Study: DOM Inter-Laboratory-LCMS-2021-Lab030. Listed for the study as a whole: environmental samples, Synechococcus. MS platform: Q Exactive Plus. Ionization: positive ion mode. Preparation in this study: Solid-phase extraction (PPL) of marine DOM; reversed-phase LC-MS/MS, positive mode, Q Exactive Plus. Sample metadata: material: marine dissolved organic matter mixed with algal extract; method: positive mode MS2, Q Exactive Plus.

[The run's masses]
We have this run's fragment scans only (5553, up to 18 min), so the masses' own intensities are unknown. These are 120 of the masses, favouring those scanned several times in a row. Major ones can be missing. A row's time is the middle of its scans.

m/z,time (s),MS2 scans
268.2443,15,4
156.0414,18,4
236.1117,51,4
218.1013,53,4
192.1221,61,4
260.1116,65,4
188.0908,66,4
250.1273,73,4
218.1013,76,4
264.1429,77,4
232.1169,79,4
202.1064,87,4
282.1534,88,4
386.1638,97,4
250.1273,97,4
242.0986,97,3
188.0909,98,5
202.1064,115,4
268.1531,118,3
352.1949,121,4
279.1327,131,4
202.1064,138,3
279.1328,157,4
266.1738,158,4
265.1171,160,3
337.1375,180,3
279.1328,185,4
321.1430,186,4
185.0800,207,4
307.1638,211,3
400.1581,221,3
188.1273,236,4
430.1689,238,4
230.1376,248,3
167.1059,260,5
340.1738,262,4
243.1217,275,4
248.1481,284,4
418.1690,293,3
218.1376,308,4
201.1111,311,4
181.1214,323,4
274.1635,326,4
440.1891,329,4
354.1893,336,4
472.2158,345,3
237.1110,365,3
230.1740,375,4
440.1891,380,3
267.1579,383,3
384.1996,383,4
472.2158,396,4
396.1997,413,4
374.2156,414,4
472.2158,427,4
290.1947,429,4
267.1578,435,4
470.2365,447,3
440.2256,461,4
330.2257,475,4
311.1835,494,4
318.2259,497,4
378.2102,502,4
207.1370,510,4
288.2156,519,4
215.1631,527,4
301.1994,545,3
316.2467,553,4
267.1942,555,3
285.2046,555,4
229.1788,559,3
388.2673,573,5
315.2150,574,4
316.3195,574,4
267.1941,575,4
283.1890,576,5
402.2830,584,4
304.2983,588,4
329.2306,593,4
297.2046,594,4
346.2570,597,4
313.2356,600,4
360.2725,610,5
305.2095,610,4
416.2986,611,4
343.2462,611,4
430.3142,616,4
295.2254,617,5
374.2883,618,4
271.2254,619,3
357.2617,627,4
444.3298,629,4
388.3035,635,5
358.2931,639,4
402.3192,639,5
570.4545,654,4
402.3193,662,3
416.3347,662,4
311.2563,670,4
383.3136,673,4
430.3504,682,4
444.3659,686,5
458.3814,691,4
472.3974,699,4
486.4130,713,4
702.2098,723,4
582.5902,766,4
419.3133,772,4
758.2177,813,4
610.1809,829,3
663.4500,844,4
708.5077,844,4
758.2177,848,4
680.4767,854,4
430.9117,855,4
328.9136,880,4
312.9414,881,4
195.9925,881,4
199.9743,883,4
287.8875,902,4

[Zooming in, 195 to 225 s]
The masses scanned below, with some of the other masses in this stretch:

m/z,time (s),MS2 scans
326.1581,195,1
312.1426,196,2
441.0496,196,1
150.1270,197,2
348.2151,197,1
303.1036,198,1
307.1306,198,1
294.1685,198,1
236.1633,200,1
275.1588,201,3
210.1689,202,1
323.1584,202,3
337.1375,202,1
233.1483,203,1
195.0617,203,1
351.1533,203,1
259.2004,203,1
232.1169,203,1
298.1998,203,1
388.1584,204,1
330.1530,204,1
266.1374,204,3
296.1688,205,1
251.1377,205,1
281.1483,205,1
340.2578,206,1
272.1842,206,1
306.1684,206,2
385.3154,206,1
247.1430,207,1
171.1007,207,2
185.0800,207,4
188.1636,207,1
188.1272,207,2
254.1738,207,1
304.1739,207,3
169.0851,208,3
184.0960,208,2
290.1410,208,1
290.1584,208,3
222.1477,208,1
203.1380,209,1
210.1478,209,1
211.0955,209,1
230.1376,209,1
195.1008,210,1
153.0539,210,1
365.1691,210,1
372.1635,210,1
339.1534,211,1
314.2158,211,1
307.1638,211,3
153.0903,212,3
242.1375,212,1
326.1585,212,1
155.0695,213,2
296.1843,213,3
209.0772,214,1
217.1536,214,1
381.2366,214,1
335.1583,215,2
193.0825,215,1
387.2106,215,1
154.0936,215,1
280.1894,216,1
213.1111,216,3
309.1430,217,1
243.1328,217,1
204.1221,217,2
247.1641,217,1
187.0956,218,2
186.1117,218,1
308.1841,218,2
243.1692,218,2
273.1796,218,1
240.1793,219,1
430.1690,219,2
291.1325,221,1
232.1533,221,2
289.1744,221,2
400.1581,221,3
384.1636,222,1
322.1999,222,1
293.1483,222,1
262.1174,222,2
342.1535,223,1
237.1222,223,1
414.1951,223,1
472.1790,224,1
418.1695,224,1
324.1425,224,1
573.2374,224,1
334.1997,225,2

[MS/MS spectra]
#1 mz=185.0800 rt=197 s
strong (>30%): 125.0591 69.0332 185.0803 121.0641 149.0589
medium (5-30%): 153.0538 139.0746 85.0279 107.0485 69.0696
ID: Ion C9H13O4+, likely [M+H]+ of C9H12O4; structure open. Confidence 0.84.
Assigned peaks: 185.0803: precursor | 153.0538: C8H9O3+ | 149.0589: C9H9O2+ | 139.0746: C8H11O2+ | 125.0591: C7H9O2+ | 121.0641: C8H9O+ | 107.0485: C7H7O+ | 85.0279: C4H5O2+ | 69.0696: C5H9+ | 69.0332: C4H5O+

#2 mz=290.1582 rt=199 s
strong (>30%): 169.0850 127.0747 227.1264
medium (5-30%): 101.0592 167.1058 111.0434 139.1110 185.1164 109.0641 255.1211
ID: Ion formula C13H24NO6+; adduct and structure open. Confidence 0.99.
Assigned peaks: 255.1211: C13H19O5+ | 227.1264: C12H19O4+ | 185.1164: C10H17O3+ | 169.0850: C9H13O3+ | 167.1058: C10H15O2+ | 139.1110: C9H15O+ | 127.0747: C7H11O2+ | 111.0434: C6H7O2+ | 109.0641: C7H9O+ | 101.0592: C5H9O2+

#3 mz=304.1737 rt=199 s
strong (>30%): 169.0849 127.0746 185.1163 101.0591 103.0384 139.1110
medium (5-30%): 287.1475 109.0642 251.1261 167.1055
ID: Ion C14H26NO6+, likely [M+NH4]+ of C14H22O6; structure open. Confidence 0.99.
Assigned peaks: 287.1475: C14H23O6+ | 251.1261: C14H19O4+ | 185.1163: C10H17O3+ | 169.0849: C9H13O3+ | 167.1055: C10H15O2+ | 139.1110: C9H15O+ | 127.0746: C7H11O2+ | 109.0642: C7H9O+ | 103.0384: C4H7O3+ | 101.0591: C5H9O2+

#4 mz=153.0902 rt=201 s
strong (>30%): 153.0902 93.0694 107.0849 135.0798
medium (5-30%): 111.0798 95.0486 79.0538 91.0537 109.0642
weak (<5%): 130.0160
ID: Ion formula C9H13O2+; adduct and structure open. May be an in-source fragment. Confidence 1.00.
Assigned peaks: 153.0902: precursor | 135.0798: C9H11O+ | 111.0798: C7H11O+ | 109.0642: C7H9O+ | 107.0849: C8H11+ | 95.0486: C6H7O+ | 93.0694: C7H9+ | 91.0537: C7H7+ | 79.0538: C6H7+

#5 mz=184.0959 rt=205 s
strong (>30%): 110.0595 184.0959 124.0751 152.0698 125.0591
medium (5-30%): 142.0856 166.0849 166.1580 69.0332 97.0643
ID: Ion C9H14NO3+, likely [M+H]+ of C9H13NO3; structure open. Confidence 0.80.
Assigned peaks: 184.0959: precursor | 166.0849: C9H12NO2+ | 152.0698: C8H10NO2+ | 142.0856: C7H12NO2+ | 125.0591: C7H9O2+ | 124.0751: C7H10NO+ | 110.0595: C6H8NO+ | 97.0643: C6H9O+ | 69.0332: C4H5O+

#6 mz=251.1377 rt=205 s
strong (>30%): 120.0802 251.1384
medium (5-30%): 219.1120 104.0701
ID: Ion C13H19N2O3+, likely [M+H]+ of C13H18N2O3; structure open. Confidence 0.95.
Assigned peaks: 251.1384: precursor | 219.1120: C12H15N2O2+ | 120.0802: C8H10N+ | 104.0701: C4H10NO2+
Chance of each structure for C13H18N2O3 [M+H]+: COC(=O)C(C)NC(=O)C(N)Cc1ccccc1 0.13 | something else 0.87

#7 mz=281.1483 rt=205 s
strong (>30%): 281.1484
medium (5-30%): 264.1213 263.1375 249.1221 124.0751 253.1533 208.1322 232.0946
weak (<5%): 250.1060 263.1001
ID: Ion formula C14H21N2O4+; adduct and structure open. Confidence 0.96.
Assigned peaks: 281.1484: precursor | 264.1213: C14H18NO4+ | 263.1375: C14H19N2O3+ | 253.1533: C13H21N2O3+ | 250.1060: C13H16NO4+ | 249.1221: C13H17N2O3+ | 208.1322: C12H18NO2+ | 124.0751: C7H10NO+

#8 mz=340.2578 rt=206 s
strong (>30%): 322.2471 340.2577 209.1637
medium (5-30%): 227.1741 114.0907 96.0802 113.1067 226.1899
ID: Ion formula C18H34N3O3+; adduct and structure open. Confidence 0.99.
Assigned peaks: 340.2577: precursor | 322.2471: C18H32N3O2+ | 227.1741: C12H23N2O2+ | 226.1899: C12H24N3O+ | 209.1637: C12H21N2O+ | 114.0907: C6H12NO+ | 113.1067: C6H13N2+ | 96.0802: C6H10N+

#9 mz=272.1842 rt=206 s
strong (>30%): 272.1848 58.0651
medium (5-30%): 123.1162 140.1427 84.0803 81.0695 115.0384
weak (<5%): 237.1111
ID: Ion C14H26NO4+, likely [M+H]+ of C14H25NO4; structure open. Confidence 0.95.
Assigned peaks: 272.1848: precursor | 140.1427: C9H18N+ | 123.1162: C9H15+ | 115.0384: C5H7O3+ | 84.0803: C5H10N+ | 81.0695: C6H9+ | 58.0651: C3H8N+
Chance of each structure for C14H25NO4 [M+H]+: COC(=O)CCC(=O)OC1CC(C)(C)NC(C)(C)C1 0.25 | CC1(C)CC(OC(=O)CCCC(=O)O)CC(C)(C)N1 0.23 | CC(CC(=O)OC1CC(C)(C)NC(C)(C)C1)C(=O)O 0.04 | something else 0.48

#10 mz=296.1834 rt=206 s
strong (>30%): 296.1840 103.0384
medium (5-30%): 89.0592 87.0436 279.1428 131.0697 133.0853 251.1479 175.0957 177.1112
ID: Ion formula C16H26NO4+; adduct and structure open. Confidence 0.91.
Assigned peaks: 296.1840: precursor | 175.0957: C8H15O4+ | 131.0697: C6H11O3+ | 103.0384: C4H7O3+ | 87.0436: C4H7O2+

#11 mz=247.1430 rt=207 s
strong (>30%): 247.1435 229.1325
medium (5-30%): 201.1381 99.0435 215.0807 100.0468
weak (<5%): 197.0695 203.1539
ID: Ion formula C14H19N2O2+; adduct and structure open. Confidence 0.99.
Assigned peaks: 247.1435: precursor | 229.1325: C14H17N2O+ | 203.1539: C13H19N2+ | 201.1381: C13H17N2+ | 99.0435: C5H7O2+

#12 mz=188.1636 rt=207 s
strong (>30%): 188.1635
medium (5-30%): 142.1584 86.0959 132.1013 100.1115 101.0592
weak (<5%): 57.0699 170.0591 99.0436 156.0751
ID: Ion C10H22NO2+, likely [M+H]+ of C10H21NO2; structure open. Confidence 0.94.
Assigned peaks: 188.1635: precursor | 142.1584: C9H20N+ | 132.1013: C6H14NO2+ | 101.0592: C5H9O2+ | 100.1115: C6H14N+ | 99.0436: C5H7O2+ | 86.0959: C5H12N+ | 57.0699: C4H9+
Chance of each structure for C10H21NO2 [M+H]+: 2-(dibutylamino)acetic acid, CCCCN(CCCC)CC(=O)O 0.36 | something else 0.64

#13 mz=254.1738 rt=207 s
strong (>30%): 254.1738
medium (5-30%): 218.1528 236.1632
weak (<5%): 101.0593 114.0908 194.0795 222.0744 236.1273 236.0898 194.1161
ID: Ion C14H24NO3+, likely [M+H]+ of C14H23NO3; structure open. Confidence 0.83.
Assigned peaks: 254.1738: precursor | 236.1632: C14H22NO2+ | 218.1528: C14H20NO+ | 194.1161: C11H16NO2+ | 114.0908: C6H12NO+ | 101.0593: C5H9O2+

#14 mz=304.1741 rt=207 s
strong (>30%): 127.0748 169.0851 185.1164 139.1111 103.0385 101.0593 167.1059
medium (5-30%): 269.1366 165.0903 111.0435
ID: Ion formula C14H26NO6+; adduct and structure open. Confidence 1.00.
Assigned peaks: 269.1366: C14H21O5+ | 185.1164: C10H17O3+ | 169.0851: C9H13O3+ | 167.1059: C10H15O2+ | 165.0903: C10H13O2+ | 139.1111: C9H15O+ | 127.0748: C7H11O2+ | 111.0435: C6H7O2+ | 103.0385: C4H7O3+ | 101.0593: C5H9O2+

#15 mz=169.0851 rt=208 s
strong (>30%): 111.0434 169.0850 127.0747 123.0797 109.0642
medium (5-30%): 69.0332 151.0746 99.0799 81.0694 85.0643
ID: Ion formula C9H13O3+; adduct and structure open. Confidence 1.00.
Assigned peaks: 169.0850: precursor | 151.0746: C9H11O2+ | 127.0747: C7H11O2+ | 123.0797: C8H11O+ | 111.0434: C6H7O2+ | 109.0642: C7H9O+ | 99.0799: C6H11O+ | 85.0643: C5H9O+ | 81.0694: C6H9+ | 69.0332: C4H5O+

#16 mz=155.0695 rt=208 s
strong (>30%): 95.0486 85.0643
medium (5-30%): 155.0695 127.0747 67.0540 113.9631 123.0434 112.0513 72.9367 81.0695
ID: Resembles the [M+H]+ spectrum of 3,4-Dimethoxy-5-hydroxybenzaldehyde (COc1cc(C=O)cc(O)c1OC, m/z 183.0652); the precursor differs by -CO. So [M+H]+ of C8H10O3. The formula is firmer than the structure.
Assigned peaks: 155.0695: precursor | 127.0747: C7H11O2+ | 123.0434: C7H7O2+ | 95.0486: C6H7O+ | 67.0540: C5H7+

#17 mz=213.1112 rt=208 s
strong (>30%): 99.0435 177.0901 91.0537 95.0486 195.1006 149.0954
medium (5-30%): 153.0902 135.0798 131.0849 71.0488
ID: Ion formula C11H17O4+; adduct and structure open. Confidence 1.00.
Assigned peaks: 195.1006: C11H15O3+ | 177.0901: C11H13O2+ | 153.0902: C9H13O2+ | 149.0954: C10H13O+ | 135.0798: C9H11O+ | 131.0849: C10H11+ | 99.0435: C5H7O2+ | 95.0486: C6H7O+ | 91.0537: C7H7+ | 71.0488: C4H7O+

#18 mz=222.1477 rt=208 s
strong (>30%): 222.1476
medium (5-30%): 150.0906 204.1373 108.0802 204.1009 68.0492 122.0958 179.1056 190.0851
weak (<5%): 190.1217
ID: Ion formula C13H20NO2+; adduct and structure open. Confidence 1.00.
Assigned peaks: 222.1476: precursor | 204.1373: C13H18NO+ | 190.1217: C12H16NO+ | 179.1056: C11H15O2+ | 150.0906: C9H12NO+ | 122.0958: C8H12N+ | 108.0802: C7H10N+ | 68.0492: C4H6N+

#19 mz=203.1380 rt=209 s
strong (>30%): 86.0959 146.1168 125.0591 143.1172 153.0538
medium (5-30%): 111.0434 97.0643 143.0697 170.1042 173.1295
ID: Ion C9H19N2O3+, likely [M+H]+ of C9H18N2O3; structure open. Confidence 0.97. Class: Carboxylic acids and derivatives.
Assigned peaks: 146.1168: C7H16NO2+ | 143.1172: C7H15N2O+ | 143.0697: C7H11O3+ | 125.0591: C7H9O2+ | 111.0434: C6H7O2+ | 97.0643: C6H9O+ | 86.0959: C5H12N+
Chance of each structure for C9H18N2O3 [M+H]+: methyl (2S)-2-[(2-aminoacetyl)amino]-4-methylpentanoate, COC(=O)C(CC(C)C)NC(=O)CN 0.27 | something else 0.73

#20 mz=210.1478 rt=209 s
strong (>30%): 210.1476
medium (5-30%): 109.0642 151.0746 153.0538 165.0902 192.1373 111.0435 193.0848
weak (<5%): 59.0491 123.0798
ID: Ion formula C12H20NO2+; adduct and structure open. Confidence 0.99.
Assigned peaks: 210.1476: precursor | 192.1373: C12H18NO+ | 165.0902: C10H13O2+ | 151.0746: C9H11O2+ | 123.0798: C8H11O+ | 111.0435: C6H7O2+ | 109.0642: C7H9O+ | 59.0491: C3H7O+

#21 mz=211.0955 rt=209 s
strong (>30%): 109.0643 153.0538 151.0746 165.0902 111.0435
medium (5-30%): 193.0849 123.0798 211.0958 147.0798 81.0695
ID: Ion formula C11H15O4+; adduct and structure open. Confidence 1.00.
Assigned peaks: 211.0958: precursor | 193.0849: C11H13O3+ | 165.0902: C10H13O2+ | 153.0538: C8H9O3+ | 151.0746: C9H11O2+ | 147.0798: C10H11O+ | 123.0798: C8H11O+ | 111.0435: C6H7O2+ | 109.0643: C7H9O+ | 81.0695: C6H9+

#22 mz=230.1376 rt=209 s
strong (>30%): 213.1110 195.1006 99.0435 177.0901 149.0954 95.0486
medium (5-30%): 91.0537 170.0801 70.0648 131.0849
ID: Ion formula C11H20NO4+; adduct and structure open. Confidence 1.00.
Assigned peaks: 213.1110: C11H17O4+ | 195.1006: C11H15O3+ | 177.0901: C11H13O2+ | 170.0801: C8H12NO3+ | 149.0954: C10H13O+ | 131.0849: C10H11+ | 99.0435: C5H7O2+ | 95.0486: C6H7O+ | 91.0537: C7H7+

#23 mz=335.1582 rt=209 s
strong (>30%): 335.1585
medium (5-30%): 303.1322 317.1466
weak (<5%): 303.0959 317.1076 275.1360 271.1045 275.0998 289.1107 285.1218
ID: Ion formula C17H23N2O5+; adduct and structure open.

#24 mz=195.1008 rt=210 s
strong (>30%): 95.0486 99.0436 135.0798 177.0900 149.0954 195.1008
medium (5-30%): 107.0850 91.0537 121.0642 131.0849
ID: Ion formula C11H15O3+; adduct and structure open. May be an in-source fragment. Confidence 1.00.
Assigned peaks: 195.1008: precursor | 177.0900: C11H13O2+ | 149.0954: C10H13O+ | 135.0798: C9H11O+ | 131.0849: C10H11+ | 121.0642: C8H9O+ | 107.0850: C8H11+ | 99.0436: C5H7O2+ | 95.0486: C6H7O+ | 91.0537: C7H7+

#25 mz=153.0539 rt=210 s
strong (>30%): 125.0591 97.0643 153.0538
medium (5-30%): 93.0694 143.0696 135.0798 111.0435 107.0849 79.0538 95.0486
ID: Ion formula C8H9O3+; adduct and structure open. Confidence 1.00.
Assigned peaks: 153.0538: precursor | 125.0591: C7H9O2+ | 111.0435: C6H7O2+ | 97.0643: C6H9O+ | 95.0486: C6H7O+ | 79.0538: C6H7+

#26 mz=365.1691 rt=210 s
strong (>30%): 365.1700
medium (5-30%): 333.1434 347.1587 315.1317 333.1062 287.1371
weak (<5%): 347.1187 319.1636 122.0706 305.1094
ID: Ion formula C18H25N2O6+; adduct and structure open. Confidence 0.98.
Assigned peaks: 365.1700: precursor | 347.1587: C18H23N2O5+ | 333.1434: C17H21N2O5+ | 319.1636: C17H23N2O4+ | 315.1317: C17H19N2O4+ | 287.1371: C16H19N2O3+

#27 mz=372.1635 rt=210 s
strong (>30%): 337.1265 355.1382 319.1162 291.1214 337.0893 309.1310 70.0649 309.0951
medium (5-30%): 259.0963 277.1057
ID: Ion formula C17H26NO8+; adduct and structure open. Confidence 1.00.
Assigned peaks: 337.1265: C17H21O7+ | 319.1162: C17H19O6+ | 309.1310: C16H21O6+ | 309.0951: C15H17O7+ | 291.1214: C16H19O5+ | 277.1057: C15H17O5+

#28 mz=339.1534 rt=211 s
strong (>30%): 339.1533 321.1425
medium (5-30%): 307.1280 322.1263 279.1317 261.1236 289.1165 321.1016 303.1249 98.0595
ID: Ion formula C16H23N2O6+; adduct and structure open. Confidence 0.98.
Assigned peaks: 339.1533: precursor | 322.1263: C16H20NO6+ | 321.1425: C16H21N2O5+ | 307.1280: C15H19N2O5+ | 289.1165: C15H17N2O4+ | 279.1317: C14H19N2O4+ | 98.0595: C5H8NO+

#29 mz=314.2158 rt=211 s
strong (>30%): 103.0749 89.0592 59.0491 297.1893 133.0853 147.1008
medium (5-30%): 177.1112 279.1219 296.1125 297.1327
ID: Ion C13H32NO7+, likely [M+NH4]+ of C13H28O7; structure open. Confidence 0.96.
Assigned peaks: 297.1893: C13H29O7+ | 147.1008: C7H15O3+ | 133.0853: C6H13O3+ | 103.0749: C5H11O2+ | 89.0592: C4H9O2+ | 59.0491: C3H7O+
Chance of each structure for C13H28O7 [M+NH4]+: hexaethylene glycol monomethyl ether, COCCOCCOCCOCCOCCOCCO 0.46 | something else 0.54

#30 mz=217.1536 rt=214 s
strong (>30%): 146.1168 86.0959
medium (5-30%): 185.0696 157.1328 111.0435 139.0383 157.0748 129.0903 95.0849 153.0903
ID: Ion C10H21N2O3+, likely [M+H]+ of C10H20N2O3; structure open. Confidence 0.89. Class: Carboxylic acids and derivatives.
Assigned peaks: 157.1328: C8H17N2O+ | 153.0903: C9H13O2+ | 146.1168: C7H16NO2+ | 129.0903: C7H13O2+ | 111.0435: C6H7O2+ | 95.0849: C7H11+ | 86.0959: C5H12N+

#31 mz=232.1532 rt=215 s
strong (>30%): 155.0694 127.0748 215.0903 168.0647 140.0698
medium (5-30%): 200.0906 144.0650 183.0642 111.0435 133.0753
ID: Best ion formula, uncertain: C11H22NO4+. Confidence 0.84.
Assigned peaks: 155.0694: C8H11O3+ | 127.0748: C7H11O2+ | 111.0435: C6H7O2+

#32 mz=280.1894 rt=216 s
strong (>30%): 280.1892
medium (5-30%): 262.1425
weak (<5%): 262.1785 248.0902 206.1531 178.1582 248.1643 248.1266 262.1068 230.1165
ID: Best ion formula, uncertain: C16H26NO3+.

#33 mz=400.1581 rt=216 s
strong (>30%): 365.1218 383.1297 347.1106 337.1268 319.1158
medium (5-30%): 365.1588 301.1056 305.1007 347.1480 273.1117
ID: Losses from the precursor: H2O + NH3 to 365.1218.

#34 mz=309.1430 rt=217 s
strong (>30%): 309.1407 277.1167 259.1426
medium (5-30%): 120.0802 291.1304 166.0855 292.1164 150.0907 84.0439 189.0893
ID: Losses from the precursor: NH3 to 292.1164, CH4O to 277.1167. Tentative formulas, best first: C15H21N2O5+, score 0.91. If right, neutral C15H20N2O5, [M+H]+. Assuming C15H21N2O5+: peaks explained: 292.1164 C15H18NO5+, 277.1167 C14H17N2O4+, 189.0893 C12H13O2+, 166.0855 C9H12NO2+, 150.0907 C9H12NO+, 120.0802 C8H10N+, 84.0439 C4H6NO+.

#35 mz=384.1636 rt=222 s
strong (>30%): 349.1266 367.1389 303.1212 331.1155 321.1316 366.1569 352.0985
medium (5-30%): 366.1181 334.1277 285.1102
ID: Losses from the precursor: H2O + NH3 to 349.1266.

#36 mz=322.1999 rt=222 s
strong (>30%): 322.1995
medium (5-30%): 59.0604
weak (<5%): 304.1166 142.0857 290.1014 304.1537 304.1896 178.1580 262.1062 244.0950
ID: Best ion formula, uncertain: C18H28NO4+.

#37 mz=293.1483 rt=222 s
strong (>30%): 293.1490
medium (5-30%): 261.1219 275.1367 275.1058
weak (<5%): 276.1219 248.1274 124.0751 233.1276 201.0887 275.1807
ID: Ion C15H21N2O4+, likely [M+H]+ of C15H20N2O4; structure open. Confidence 0.76.
Assigned peaks: 293.1490: precursor | 276.1219: C15H18NO4+ | 275.1367: C15H19N2O3+ | 261.1219: C14H17N2O3+ | 248.1274: C14H18NO3+ | 233.1276: C13H17N2O2+ | 124.0751: C7H10NO+

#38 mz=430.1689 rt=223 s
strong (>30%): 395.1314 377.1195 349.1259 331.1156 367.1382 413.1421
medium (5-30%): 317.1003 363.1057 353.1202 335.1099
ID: Ion C19H28NO10+, likely [M+NH4]+ of C19H24O10; structure open. Confidence 0.89.
Assigned peaks: 413.1421: C19H25O10+ | 395.1314: C19H23O9+ | 363.1057: C18H19O8+ | 353.1202: C17H21O8+ | 349.1259: C18H21O7+ | 335.1099: C17H19O7+ | 331.1156: C18H19O6+ | 317.1003: C17H17O6+

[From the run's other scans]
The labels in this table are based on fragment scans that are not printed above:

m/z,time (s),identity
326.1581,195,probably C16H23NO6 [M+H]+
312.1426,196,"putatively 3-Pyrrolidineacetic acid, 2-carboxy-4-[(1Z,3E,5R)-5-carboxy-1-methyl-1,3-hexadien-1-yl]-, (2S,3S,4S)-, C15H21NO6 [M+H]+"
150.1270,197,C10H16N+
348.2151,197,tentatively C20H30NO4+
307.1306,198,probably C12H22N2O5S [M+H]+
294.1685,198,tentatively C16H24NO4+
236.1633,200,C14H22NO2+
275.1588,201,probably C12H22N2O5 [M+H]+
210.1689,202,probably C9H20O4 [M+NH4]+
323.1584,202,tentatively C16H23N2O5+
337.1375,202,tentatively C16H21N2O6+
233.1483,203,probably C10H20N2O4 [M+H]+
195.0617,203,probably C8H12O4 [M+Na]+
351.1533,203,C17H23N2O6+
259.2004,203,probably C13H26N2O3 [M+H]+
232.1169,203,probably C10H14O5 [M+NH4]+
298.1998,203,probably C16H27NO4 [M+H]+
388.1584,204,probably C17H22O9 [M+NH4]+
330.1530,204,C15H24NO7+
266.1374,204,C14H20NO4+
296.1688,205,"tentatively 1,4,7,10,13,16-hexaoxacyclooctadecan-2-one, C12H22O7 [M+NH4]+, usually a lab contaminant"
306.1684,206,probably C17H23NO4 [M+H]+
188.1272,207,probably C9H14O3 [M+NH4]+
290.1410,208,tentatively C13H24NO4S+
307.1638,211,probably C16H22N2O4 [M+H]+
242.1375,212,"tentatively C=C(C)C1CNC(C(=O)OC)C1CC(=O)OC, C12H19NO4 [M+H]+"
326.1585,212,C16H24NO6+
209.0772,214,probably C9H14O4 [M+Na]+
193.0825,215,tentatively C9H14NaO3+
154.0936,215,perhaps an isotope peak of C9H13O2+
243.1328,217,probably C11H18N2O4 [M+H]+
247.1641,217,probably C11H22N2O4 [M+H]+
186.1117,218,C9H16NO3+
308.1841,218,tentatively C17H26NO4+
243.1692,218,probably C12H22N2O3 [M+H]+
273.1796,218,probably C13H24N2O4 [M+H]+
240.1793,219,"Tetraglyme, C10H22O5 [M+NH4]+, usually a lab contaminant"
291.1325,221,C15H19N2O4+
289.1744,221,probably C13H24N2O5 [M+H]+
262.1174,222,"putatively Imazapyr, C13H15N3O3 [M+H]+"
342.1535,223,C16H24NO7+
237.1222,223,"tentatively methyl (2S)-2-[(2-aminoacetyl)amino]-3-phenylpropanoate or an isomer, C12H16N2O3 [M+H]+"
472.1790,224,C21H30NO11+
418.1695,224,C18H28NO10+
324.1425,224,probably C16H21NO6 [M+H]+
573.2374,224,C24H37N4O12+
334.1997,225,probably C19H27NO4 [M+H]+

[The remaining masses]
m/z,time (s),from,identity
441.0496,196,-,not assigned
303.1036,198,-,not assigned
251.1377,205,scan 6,probably C13H18N2O3 [M+H]+
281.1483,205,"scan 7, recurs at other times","C14H21N2O4+ (perhaps background, or a peak's tail)"
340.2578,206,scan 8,C18H34N3O3+
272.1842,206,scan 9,probably C14H25NO4 [M+H]+
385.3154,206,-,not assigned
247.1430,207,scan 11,C14H19N2O2+
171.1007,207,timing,probably [M+H]+ of the molecule that gives 188.1272 (C9H14O3)
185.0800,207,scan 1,probably C9H12O4 [M+H]+
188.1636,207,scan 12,probably C10H21NO2 [M+H]+
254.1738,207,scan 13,probably C14H23NO3 [M+H]+
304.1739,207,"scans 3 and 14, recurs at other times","probably C14H22O6 [M+NH4]+ (perhaps background, or a peak's tail)"
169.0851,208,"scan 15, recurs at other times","C9H13O3+ (perhaps background, or a peak's tail)"
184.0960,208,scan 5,probably C9H13NO3 [M+H]+
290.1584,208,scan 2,C13H24NO6+
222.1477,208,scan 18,C13H20NO2+
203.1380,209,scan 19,probably C9H18N2O3 [M+H]+
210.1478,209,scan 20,C12H20NO2+
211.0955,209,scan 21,C11H15O4+
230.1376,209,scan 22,C11H20NO4+
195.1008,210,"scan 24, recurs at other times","C11H15O3+ (perhaps background, or a peak's tail)"
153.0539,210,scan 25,C8H9O3+
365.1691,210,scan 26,C18H25N2O6+
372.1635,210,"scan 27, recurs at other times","C17H26NO8+ (perhaps background, or a peak's tail)"
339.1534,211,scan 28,C16H23N2O6+
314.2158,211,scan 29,probably C13H28O7 [M+NH4]+
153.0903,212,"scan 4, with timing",probably [M+H-H2O]+ of the molecule that gives 188.1272 (C9H14O3)
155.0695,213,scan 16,probably C8H10O3 [M+H]+
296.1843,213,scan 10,C16H26NO4+
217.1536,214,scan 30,probably C10H20N2O3 [M+H]+
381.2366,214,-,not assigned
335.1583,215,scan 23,probably C17H23N2O5+
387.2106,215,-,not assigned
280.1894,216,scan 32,tentatively C16H26NO3+
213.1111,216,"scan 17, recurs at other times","C11H17O4+ (perhaps background, or a peak's tail)"
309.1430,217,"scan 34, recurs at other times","not assigned (perhaps background, or a peak's tail)"
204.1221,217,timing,probably [M+NH4]+ of the molecule that gives 209.0772 (C9H14O4)
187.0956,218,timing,probably [M+H]+ of the molecule that gives 209.0772 (C9H14O4)
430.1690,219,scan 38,probably C19H24O10 [M+NH4]+
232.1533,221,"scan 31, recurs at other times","tentatively C11H22NO4+ (perhaps background, or a peak's tail)"
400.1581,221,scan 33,not assigned
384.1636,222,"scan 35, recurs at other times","not assigned (perhaps background, or a peak's tail)"
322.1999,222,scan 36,tentatively C18H28NO4+
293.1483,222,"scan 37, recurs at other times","probably C15H20N2O4 [M+H]+ (perhaps background, or a peak's tail)"
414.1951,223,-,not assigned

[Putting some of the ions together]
- At 207 s, 3 masses probably come from one molecule, C9H14O3: 188.1272 [M+NH4]+, 171.1007 [M+H]+ and 153.0903 [M+H-H2O]+.
- At 214 s, 3 masses probably come from one molecule, C9H14O4: 209.0772 [M+Na]+, 187.0956 [M+H]+ and 204.1221 [M+NH4]+.